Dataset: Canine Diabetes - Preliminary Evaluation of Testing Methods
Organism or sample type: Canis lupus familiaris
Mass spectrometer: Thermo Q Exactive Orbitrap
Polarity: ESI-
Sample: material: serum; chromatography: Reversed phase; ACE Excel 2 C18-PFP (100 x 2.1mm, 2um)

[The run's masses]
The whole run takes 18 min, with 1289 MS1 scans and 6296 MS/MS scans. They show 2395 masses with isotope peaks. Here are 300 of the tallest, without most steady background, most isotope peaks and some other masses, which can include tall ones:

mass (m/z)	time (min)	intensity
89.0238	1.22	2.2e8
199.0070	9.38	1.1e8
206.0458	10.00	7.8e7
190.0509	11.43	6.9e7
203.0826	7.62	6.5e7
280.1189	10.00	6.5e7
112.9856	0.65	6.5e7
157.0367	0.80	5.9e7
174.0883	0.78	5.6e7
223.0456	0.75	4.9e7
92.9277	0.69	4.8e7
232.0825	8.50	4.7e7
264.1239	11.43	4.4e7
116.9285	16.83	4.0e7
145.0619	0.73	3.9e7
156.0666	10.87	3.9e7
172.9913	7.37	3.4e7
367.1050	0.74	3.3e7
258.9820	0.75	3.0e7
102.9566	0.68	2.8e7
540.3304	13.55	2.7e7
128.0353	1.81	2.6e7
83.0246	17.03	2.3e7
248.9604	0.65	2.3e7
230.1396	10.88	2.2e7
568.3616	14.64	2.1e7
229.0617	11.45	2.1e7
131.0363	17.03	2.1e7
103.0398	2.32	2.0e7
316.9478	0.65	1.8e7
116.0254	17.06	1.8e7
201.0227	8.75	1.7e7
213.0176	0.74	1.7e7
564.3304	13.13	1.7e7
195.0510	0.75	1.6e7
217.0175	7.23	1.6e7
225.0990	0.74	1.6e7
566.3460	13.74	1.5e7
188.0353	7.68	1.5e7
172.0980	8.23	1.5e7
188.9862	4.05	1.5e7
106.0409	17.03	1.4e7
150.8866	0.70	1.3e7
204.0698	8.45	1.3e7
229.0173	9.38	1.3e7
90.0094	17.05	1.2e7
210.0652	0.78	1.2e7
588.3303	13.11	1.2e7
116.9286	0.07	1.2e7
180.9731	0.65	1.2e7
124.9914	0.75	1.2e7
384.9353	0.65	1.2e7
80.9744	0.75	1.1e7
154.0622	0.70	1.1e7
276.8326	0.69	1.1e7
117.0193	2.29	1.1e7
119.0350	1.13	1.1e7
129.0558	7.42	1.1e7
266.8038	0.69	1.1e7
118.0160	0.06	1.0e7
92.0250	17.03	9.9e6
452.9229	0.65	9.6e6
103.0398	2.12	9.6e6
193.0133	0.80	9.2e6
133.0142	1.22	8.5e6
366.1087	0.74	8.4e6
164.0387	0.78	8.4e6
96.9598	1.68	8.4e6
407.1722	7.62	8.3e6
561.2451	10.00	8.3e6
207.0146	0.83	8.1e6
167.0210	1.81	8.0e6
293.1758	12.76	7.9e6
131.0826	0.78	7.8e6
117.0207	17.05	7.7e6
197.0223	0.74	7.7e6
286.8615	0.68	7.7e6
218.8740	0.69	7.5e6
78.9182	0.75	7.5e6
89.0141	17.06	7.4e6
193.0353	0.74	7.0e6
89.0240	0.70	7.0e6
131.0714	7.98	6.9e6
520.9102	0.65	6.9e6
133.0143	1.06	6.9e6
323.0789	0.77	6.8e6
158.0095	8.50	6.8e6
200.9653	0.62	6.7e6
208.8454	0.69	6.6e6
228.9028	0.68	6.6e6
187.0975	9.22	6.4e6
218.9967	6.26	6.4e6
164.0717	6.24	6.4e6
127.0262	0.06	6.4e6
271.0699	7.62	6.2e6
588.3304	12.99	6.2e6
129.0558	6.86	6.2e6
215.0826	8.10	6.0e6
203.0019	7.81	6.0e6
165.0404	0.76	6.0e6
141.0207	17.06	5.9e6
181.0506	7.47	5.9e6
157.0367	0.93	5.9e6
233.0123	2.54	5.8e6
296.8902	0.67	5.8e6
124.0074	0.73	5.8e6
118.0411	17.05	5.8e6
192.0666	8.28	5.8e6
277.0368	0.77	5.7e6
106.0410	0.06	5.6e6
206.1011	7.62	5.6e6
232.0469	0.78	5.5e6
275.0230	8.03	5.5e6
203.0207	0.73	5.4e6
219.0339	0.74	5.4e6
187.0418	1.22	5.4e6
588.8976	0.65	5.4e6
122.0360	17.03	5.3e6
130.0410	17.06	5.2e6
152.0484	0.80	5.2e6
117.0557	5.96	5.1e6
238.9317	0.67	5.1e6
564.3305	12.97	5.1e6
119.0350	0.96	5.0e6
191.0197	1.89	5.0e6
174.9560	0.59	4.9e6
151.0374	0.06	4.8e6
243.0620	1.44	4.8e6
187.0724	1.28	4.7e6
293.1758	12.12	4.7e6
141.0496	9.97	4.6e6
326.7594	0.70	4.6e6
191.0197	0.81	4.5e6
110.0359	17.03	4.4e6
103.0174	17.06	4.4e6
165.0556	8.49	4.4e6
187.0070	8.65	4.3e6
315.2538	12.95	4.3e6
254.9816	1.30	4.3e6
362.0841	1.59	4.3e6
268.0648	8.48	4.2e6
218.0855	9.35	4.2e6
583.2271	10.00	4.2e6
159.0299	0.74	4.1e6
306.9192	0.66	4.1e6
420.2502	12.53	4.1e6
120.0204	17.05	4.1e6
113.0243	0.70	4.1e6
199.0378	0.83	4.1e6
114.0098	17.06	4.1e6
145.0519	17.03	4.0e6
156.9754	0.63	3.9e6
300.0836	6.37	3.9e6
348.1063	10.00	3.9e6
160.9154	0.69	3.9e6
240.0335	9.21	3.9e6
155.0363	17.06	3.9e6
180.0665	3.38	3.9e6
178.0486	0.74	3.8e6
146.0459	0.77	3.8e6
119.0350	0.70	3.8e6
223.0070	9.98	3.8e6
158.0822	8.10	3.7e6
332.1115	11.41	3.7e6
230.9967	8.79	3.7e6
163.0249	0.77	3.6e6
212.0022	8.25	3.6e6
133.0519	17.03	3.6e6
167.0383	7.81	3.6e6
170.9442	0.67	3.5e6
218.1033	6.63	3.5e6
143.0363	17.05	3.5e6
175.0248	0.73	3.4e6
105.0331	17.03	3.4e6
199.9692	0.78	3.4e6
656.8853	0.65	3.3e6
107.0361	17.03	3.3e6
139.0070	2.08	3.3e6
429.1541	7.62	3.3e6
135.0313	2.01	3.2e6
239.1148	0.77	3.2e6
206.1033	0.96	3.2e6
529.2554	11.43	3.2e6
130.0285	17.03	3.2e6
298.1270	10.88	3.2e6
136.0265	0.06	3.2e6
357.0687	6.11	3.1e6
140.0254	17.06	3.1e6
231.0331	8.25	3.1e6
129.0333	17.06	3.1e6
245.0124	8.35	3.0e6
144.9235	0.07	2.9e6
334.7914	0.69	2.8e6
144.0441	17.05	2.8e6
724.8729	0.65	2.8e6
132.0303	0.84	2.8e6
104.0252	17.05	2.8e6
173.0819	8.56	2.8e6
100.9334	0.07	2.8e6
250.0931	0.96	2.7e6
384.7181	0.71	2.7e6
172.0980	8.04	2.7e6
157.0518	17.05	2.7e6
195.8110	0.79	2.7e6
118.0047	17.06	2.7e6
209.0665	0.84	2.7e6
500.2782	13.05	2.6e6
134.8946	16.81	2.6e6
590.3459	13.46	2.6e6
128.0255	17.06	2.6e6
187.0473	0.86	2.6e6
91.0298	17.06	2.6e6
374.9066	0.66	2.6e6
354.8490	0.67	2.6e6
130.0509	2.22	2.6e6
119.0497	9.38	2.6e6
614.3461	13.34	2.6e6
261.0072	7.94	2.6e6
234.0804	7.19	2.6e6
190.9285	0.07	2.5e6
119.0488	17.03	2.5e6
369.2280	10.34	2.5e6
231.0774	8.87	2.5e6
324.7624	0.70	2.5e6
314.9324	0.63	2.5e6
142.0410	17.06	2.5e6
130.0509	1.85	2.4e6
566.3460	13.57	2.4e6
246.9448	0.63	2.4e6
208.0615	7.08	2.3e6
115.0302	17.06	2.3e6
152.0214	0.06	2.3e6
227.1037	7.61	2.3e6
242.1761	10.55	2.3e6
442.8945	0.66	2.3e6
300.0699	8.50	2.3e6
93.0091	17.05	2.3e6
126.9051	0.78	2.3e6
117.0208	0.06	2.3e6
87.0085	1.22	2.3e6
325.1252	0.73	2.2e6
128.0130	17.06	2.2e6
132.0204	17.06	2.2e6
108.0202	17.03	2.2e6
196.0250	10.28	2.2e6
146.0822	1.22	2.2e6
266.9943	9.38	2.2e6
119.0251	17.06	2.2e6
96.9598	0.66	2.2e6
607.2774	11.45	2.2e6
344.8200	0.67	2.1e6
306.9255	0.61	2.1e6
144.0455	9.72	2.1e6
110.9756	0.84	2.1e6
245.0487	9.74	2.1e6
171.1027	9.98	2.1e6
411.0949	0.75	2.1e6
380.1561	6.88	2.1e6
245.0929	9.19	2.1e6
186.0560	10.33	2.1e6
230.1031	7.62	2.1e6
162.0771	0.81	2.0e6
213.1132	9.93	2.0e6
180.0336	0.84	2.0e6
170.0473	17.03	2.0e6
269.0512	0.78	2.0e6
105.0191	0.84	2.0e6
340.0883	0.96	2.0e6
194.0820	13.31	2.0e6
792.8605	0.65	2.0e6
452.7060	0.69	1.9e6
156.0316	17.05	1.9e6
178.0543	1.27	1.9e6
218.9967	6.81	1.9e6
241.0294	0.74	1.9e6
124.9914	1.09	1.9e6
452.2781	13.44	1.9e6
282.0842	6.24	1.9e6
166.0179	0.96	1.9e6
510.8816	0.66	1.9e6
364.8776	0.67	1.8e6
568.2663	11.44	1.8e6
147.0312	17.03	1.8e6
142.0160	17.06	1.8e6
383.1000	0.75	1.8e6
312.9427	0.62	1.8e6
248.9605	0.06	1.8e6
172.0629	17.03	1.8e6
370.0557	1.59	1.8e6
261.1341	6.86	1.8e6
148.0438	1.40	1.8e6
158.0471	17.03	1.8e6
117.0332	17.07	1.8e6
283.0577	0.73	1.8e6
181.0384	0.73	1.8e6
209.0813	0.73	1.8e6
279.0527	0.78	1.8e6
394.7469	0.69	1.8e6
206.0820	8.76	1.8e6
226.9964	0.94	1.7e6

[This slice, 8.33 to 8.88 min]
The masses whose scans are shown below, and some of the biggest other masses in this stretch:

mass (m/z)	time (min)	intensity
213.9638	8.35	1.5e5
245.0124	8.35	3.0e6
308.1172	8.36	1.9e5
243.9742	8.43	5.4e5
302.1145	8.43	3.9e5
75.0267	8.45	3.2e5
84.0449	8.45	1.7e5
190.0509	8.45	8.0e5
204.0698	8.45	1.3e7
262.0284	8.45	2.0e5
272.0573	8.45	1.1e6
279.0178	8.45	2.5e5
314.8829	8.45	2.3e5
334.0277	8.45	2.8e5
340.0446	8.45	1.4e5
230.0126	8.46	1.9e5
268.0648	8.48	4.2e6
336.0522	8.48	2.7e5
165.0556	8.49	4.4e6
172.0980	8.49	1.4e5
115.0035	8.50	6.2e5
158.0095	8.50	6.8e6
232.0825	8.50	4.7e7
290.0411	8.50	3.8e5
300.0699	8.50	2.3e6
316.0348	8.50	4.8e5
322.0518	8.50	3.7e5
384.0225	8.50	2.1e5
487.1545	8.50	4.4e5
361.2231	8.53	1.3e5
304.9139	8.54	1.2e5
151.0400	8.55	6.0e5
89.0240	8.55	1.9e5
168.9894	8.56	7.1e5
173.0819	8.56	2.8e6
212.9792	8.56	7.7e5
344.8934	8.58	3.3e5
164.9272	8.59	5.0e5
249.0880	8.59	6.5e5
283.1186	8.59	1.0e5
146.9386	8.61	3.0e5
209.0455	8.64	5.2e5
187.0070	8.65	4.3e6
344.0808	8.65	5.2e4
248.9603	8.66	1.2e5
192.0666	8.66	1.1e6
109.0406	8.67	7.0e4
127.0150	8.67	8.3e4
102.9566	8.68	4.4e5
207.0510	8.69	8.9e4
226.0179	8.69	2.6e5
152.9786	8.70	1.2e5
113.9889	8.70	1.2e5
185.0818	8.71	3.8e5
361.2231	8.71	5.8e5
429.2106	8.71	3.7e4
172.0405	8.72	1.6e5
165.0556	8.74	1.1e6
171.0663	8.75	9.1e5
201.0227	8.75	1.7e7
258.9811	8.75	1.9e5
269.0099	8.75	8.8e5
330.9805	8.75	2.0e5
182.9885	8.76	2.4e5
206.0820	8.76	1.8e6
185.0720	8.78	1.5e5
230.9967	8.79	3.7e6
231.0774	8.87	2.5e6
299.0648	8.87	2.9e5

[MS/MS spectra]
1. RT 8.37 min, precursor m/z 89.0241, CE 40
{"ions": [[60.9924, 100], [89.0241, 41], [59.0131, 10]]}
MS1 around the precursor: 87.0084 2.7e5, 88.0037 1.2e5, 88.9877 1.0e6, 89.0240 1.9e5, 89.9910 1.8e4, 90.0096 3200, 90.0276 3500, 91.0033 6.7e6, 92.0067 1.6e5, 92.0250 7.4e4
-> C3H5O3-; most likely C3H6O3 as [M-H]-. No structure assigned. A better scan would help confirm this. The spectrum may be mixed.
Chance of each structure for C3H6O3 [M-H]-: Lactic acid, CC(O)C(=O)O (32%) | Dihydroxyacetone, O=C(CO)CO (13%) | oxetane-2,2-diol, OC1(O)CCO1 (8%) | 3-hydroxypropionic acid, O=C(O)CCO (6%) | prop-2-ene-1,1,1-triol, C=CC(O)(O)O (5%) | none of these (36%)
Annotated peaks: 59.0131 = C2H3O2- loss of CH2O | 60.9924 = CHO3- loss of C2H4 | 89.0241 = precursor

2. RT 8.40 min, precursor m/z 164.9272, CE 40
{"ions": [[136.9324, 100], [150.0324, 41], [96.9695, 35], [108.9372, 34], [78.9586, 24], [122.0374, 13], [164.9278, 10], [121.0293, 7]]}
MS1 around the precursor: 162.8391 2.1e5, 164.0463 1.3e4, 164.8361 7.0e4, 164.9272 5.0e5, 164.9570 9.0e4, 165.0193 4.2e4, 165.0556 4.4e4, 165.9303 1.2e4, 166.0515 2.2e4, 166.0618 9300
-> Likely inorganic or metal-containing ion.

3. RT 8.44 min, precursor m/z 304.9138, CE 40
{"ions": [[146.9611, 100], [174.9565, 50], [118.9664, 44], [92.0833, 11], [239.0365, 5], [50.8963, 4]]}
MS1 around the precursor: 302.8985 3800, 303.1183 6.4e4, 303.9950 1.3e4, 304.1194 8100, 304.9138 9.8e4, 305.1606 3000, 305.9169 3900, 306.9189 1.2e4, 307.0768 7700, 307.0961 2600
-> Likely inorganic or metal-containing ion.

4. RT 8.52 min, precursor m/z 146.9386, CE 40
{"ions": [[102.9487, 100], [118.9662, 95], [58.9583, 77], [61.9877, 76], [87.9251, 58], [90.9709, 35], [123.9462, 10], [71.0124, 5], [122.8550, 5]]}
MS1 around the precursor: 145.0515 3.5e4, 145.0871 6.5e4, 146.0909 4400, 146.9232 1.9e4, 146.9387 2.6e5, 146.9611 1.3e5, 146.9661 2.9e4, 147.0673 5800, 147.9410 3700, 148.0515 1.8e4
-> Likely inorganic or metal-containing ion.

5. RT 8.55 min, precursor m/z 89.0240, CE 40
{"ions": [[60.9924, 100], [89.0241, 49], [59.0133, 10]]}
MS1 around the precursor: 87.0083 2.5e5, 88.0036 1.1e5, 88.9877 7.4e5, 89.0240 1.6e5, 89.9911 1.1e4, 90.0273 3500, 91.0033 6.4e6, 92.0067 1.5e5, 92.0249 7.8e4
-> Likely Dihydroxyacetone, O=C(CO)CO or a close isomer (C3H6O3, [M-H]-). The spectrum may be mixed.
Chance of each structure for C3H6O3 [M-H]-: Dihydroxyacetone, O=C(CO)CO (16%) | Lactic acid, CC(O)C(=O)O (15%) | 3-hydroxypropionic acid, O=C(O)CCO (7%) | none of these (62%)
Annotated peaks: 59.0133 = C2H3O2- loss of CH2O | 60.9924 = CHO3- loss of C2H4 | 89.0241 = precursor

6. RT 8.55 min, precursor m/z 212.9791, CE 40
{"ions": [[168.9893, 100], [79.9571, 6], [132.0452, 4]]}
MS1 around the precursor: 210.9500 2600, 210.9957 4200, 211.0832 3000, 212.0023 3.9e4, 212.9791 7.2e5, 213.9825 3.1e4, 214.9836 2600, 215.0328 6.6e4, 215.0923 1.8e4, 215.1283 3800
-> Tentatively PFBA, O=C(O)C(F)(F)C(F)(F)C(F)(F)F (C4HF7O2, [M-H]-).
Chance of each structure for C4HF7O2 [M-H]-: PFBA, O=C(O)C(F)(F)C(F)(F)C(F)(F)F (66%) | 2,3,3,3-tetrafluoro-2-(trifluoromethyl)propanoic acid, O=C(O)C(F)(C(F)(F)F)C(F)(F)F (6%) | none of these (28%)
Annotated peaks: 168.9893 = C3F7- loss of CO2

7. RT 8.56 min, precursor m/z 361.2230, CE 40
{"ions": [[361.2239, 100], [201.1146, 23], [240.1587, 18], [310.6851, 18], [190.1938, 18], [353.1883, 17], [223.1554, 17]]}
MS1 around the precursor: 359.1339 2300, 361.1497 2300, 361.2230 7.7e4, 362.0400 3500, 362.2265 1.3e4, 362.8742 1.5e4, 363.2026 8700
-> Ion formula C18H33O7-; adduct and structure open. A better scan would help confirm this.

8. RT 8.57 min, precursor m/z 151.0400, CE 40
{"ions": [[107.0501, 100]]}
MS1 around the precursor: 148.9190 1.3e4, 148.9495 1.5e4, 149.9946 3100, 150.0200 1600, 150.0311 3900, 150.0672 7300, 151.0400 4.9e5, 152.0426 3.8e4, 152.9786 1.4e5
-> C8H7O3-; most likely C8H8O3 as [M-H]-. No structure assigned.
Chance of each structure for C8H8O3 [M-H]-: 4-hydroxyphenylacetic acid, O=C(O)Cc1ccc(O)cc1 (19%) | Mandelic acid, O=C(O)C(O)c1ccccc1 (3%) | none of these (78%)
Annotated peaks: 107.0501 = C7H7O- loss of CO2

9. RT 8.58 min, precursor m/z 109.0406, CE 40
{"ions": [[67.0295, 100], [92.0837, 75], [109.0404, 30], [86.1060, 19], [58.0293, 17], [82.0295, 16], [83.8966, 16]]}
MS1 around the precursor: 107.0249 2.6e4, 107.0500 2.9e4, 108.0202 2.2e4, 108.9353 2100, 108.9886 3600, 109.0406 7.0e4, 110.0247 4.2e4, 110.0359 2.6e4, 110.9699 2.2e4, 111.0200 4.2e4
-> C5H5N2O-; most likely C5H6N2O as [M-H]-. No structure assigned.

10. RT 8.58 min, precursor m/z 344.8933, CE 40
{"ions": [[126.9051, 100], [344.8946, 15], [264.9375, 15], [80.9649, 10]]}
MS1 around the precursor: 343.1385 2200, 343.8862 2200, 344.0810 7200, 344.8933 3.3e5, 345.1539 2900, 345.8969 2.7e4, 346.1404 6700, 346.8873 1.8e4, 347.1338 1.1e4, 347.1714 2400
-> Likely inorganic or metal-containing ion.

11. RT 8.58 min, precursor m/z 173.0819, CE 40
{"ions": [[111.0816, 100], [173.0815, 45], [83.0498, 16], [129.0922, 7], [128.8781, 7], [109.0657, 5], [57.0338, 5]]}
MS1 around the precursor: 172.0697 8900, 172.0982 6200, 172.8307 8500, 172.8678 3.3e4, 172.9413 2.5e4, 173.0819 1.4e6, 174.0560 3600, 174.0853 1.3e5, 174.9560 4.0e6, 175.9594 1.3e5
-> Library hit: Suberic acid; C8H14O4; [M-H]-; O=C(O)CCCCCCC(=O)O.
Annotated peaks: 57.0338 = C3H5O- | 83.0498 = C5H7O- loss of C3H6O3 | 109.0657 = C7H9O- loss of CH2O2 + H2O | 111.0816 = C7H11O- loss of CH2O3 | 129.0922 = C7H13O2- loss of CO2 | 173.0815 = precursor

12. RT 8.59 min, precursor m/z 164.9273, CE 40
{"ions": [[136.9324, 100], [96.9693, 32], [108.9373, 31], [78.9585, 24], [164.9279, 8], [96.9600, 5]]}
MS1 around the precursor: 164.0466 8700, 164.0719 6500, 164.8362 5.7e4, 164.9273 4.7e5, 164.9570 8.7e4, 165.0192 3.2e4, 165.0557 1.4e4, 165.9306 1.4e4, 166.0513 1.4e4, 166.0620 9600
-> Likely inorganic or metal-containing ion.

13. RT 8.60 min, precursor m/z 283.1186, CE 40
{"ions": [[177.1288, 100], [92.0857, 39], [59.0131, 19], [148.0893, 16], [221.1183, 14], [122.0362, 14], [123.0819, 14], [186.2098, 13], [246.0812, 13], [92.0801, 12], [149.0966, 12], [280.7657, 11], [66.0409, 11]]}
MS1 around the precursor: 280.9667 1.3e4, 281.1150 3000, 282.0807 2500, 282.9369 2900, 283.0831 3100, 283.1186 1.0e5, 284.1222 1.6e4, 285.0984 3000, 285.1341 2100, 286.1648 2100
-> Ion formula C14H19O6-; adduct and structure open.
Annotated peaks: 59.0131 = C2H3O2- | 123.0819 = C8H11O- | 148.0893 = C10H12O-• | 149.0966 = C10H13O- | 177.1288 = C12H17O- | 221.1183 = C13H17O3- loss of CH2O3

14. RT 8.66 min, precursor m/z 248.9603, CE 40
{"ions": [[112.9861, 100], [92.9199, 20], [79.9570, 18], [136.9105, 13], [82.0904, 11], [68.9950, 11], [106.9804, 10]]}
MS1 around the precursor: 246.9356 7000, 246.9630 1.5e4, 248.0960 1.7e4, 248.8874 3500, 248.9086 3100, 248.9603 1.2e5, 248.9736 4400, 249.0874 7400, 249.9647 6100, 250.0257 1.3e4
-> Likely inorganic or metal-containing ion. A better scan would help confirm this.

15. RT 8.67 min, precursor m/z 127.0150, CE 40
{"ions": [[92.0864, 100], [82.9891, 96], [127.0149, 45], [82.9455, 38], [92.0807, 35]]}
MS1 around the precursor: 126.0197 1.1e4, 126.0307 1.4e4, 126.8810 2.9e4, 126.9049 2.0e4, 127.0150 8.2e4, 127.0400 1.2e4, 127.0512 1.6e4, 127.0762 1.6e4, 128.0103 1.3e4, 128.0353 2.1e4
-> Likely inorganic or metal-containing ion. A better scan would help confirm this. The spectrum may be mixed.

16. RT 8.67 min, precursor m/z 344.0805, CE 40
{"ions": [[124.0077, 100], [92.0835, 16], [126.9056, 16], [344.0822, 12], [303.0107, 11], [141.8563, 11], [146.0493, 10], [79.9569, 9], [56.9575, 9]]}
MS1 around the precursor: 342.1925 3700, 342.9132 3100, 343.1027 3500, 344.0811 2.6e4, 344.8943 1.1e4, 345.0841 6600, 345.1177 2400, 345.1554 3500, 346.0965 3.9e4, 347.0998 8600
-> Tentative formulas, best first: C14H18NO7S- 0.11.

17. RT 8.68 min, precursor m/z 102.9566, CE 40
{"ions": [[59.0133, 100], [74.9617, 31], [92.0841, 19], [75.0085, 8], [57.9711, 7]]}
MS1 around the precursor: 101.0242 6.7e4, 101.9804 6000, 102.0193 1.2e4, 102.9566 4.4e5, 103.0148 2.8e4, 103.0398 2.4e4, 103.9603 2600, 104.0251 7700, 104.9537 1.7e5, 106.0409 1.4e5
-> Neutral losses: CO to 74.9617.

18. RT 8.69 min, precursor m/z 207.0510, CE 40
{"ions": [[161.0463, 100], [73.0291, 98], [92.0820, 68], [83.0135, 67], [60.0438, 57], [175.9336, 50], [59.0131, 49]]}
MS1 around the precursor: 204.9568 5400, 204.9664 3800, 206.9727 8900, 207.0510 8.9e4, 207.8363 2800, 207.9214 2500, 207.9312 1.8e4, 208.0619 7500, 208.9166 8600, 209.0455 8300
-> Ion formula C7H11O7-; adduct and structure open. A better scan would help confirm this.
Annotated peaks: 59.0131 = C2H3O2- | 73.0291 = C3H5O2- | 83.0135 = C4H3O2- | 161.0463 = C6H9O5- loss of CH2O2

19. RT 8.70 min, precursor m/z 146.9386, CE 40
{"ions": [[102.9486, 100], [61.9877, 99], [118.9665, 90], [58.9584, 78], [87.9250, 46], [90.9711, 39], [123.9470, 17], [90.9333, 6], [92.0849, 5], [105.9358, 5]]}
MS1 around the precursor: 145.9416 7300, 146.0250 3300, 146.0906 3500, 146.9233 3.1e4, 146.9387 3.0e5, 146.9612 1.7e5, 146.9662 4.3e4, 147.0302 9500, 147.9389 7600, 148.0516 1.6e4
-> Likely inorganic or metal-containing ion.

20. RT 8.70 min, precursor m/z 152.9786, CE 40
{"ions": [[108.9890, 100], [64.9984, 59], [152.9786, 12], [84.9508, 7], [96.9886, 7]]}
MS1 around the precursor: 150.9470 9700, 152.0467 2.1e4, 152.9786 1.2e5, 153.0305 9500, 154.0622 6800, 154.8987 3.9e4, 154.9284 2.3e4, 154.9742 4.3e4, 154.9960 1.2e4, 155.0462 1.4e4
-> Likely inorganic or metal-containing ion.

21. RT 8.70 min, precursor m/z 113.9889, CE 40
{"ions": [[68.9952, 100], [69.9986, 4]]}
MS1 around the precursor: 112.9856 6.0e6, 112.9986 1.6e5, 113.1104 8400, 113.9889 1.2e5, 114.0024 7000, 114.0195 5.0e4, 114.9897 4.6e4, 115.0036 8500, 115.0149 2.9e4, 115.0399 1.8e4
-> Likely Trifluoroacetic acid, O=C(O)C(F)(F)F (C2HF3O2, [M-H]-). The selected precursor is its M+1 isotope peak.

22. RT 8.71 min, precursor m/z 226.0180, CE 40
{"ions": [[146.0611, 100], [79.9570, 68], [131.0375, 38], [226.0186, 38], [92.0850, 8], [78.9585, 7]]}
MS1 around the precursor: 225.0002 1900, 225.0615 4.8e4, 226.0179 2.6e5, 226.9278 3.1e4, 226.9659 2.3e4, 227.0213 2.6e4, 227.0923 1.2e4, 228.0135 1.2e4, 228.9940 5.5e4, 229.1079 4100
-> C9H8NO4S-; most likely C9H9NO4S as [M-H]-. No structure assigned.
Chance of each structure for C9H9NO4S [M-H]-: (3-methyl-1H-indol-5-yl) hydrogen sulfate, Cc1c[nH]c2ccc(OS(=O)(=O)O)cc12 (8%) | Cn1cc(OS(=O)(=O)O)c2ccccc21 (in silico) (3%) | none of these (89%)
Annotated peaks: 131.0375 = C8H5NO-• | 146.0611 = C9H8NO- loss of SO3 | 226.0186 = precursor

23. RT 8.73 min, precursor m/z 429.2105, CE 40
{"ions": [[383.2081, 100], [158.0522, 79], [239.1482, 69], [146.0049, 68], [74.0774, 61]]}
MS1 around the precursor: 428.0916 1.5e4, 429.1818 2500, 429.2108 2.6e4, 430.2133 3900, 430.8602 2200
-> Best ion formula, uncertain: C19H34NaO9-. This ion alone may not settle the call. Some main peaks are unassigned, so the spectrum may be mixed.

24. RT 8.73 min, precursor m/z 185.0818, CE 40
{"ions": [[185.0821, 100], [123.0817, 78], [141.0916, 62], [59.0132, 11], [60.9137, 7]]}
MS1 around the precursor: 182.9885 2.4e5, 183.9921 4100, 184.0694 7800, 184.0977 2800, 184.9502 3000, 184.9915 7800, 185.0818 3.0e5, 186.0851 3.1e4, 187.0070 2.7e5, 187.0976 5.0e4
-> C9H13O4-; most likely C9H14O4 as [M-H]-. No structure assigned.
Annotated peaks: 59.0132 = C2H3O2- | 123.0817 = C8H11O- loss of CH2O3 | 141.0916 = C8H13O2- loss of CO2 | 185.0821 = precursor

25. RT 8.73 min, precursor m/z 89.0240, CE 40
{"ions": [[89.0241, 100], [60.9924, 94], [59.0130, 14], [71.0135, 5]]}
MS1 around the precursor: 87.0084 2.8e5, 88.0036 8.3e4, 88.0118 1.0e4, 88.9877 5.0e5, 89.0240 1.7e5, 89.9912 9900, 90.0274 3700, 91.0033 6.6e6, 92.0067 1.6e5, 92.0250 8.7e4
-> Likely Dihydroxyacetone, O=C(CO)CO or a close isomer (C3H6O3, [M-H]-). The spectrum may be mixed.
Chance of each structure for C3H6O3 [M-H]-: Dihydroxyacetone, O=C(CO)CO (32%) | Lactic acid, CC(O)C(=O)O (15%) | 3-hydroxypropionic acid, O=C(O)CCO (7%) | none of these (46%)
Annotated peaks: 59.0130 = C2H3O2- loss of CH2O | 60.9924 = CHO3- loss of C2H4 | 71.0135 = C3H3O2- loss of H2O | 89.0241 = precursor

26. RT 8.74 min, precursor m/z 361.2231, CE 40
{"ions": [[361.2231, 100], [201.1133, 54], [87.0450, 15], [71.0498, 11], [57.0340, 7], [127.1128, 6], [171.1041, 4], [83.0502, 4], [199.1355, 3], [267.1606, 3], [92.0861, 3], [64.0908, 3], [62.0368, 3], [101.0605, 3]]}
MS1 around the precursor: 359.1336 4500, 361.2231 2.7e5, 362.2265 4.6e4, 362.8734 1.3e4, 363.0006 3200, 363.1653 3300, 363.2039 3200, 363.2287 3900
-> C18H33O7-; most likely C18H34O7 as [M-H]-. No structure assigned.
Annotated peaks: 57.0340 = C3H5O- | 71.0498 = C4H7O- | 83.0502 = C5H7O- | 87.0450 = C4H7O2- | 101.0605 = C5H9O2- | 127.1128 = C8H15O- | 201.1133 = C10H17O4- | 267.1606 = C15H23O4- | 361.2231 = precursor

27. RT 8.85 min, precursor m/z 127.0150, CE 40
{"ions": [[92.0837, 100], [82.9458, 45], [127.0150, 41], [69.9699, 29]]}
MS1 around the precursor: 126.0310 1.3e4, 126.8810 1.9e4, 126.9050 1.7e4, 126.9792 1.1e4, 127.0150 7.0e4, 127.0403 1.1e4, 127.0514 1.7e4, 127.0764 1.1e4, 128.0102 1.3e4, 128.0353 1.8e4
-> Likely inorganic or metal-containing ion. The spectrum may be mixed.

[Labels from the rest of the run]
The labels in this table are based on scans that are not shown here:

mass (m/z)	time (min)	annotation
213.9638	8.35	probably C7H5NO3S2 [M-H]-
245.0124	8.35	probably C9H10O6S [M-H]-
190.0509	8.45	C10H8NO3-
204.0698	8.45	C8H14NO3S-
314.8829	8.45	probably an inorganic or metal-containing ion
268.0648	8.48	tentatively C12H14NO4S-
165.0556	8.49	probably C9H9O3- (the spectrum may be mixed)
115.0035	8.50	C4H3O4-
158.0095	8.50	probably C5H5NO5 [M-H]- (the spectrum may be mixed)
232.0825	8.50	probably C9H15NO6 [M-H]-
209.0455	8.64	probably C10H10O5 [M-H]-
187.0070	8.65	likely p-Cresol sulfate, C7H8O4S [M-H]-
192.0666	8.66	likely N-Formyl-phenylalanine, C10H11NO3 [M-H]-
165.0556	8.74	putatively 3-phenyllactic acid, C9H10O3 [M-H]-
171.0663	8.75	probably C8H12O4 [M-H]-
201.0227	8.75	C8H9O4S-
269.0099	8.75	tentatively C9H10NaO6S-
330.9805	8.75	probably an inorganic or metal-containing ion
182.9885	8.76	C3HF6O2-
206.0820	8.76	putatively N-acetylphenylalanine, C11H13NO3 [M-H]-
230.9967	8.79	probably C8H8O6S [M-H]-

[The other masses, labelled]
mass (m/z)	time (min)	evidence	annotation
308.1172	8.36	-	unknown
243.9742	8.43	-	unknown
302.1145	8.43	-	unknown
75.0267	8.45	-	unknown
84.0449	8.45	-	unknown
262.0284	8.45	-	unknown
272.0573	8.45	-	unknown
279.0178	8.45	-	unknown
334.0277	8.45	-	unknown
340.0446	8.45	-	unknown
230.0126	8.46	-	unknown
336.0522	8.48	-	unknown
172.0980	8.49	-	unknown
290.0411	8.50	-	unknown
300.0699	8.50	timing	probably [M-H+HCOONa]- of the molecule that gives 232.0825 (C9H15NO6)
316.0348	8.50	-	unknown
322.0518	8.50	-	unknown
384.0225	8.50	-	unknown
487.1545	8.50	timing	probably [2M+Na-2H]- of the molecule that gives 232.0825 (C9H15NO6)
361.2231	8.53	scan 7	probably C18H33O7-
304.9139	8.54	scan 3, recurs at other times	probably an inorganic or metal-containing ion (perhaps background, or a peak's tail)
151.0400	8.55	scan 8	probably C8H8O3 [M-H]-
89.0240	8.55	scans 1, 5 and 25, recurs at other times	likely Dihydroxyacetone or an isomer, C3H6O3 [M-H]- (the spectrum may be mixed) (perhaps background, or a peak's tail)
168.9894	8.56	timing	probably an in-source fragment of the molecule that gives 212.9792 (tentatively PFBA), usually a lab contaminant
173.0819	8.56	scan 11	putatively Suberic acid, C8H14O4 [M-H]-
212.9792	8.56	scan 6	tentatively PFBA, C4HF7O2 [M-H]-, usually a lab contaminant
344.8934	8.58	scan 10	probably an inorganic or metal-containing ion
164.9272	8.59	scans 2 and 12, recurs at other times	probably an inorganic or metal-containing ion (perhaps background, or a peak's tail)
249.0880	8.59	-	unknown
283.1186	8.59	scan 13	C14H19O6-
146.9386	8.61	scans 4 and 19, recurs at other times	probably an inorganic or metal-containing ion (perhaps background, or a peak's tail)
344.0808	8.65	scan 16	unknown
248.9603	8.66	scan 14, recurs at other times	probably an inorganic or metal-containing ion (perhaps background, or a peak's tail)
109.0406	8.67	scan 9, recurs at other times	probably C5H6N2O [M-H]- (perhaps background, or a peak's tail)
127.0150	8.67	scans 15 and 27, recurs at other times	probably an inorganic or metal-containing ion (perhaps background, or a peak's tail)
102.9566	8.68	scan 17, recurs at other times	unknown (perhaps background, or a peak's tail)
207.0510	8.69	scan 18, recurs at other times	probably C7H11O7- (perhaps background, or a peak's tail)
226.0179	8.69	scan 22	probably C9H9NO4S [M-H]-
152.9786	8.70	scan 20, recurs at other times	probably an inorganic or metal-containing ion (perhaps background, or a peak's tail)
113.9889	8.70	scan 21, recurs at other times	perhaps an isotope peak of C2F3O2- (perhaps background, or a peak's tail)
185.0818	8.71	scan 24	probably C9H14O4 [M-H]-
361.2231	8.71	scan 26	probably C18H34O7 [M-H]-
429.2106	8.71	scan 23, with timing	probably [M-H+HCOONa]- of the molecule that gives 361.2231 (C18H34O7)
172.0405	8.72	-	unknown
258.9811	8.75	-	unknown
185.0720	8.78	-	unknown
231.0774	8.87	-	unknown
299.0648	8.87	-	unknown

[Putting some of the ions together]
- At 8.50 min, 3 masses probably come from one molecule, C9H15NO6: 232.0825 [M-H]-, 300.0699 [M-H+HCOONa]- and 487.1545 [2M+Na-2H]-.
- At 8.56 min, 2 masses probably come from one molecule, tentatively PFBA (C4HF7O2), usually a lab contaminant: 212.9792 [M-H]- and 168.9894 fragment.
- At 8.71 min, 2 masses probably come from one molecule, C18H34O7: 361.2231 [M-H]- and 429.2106 [M-H+HCOONa]-.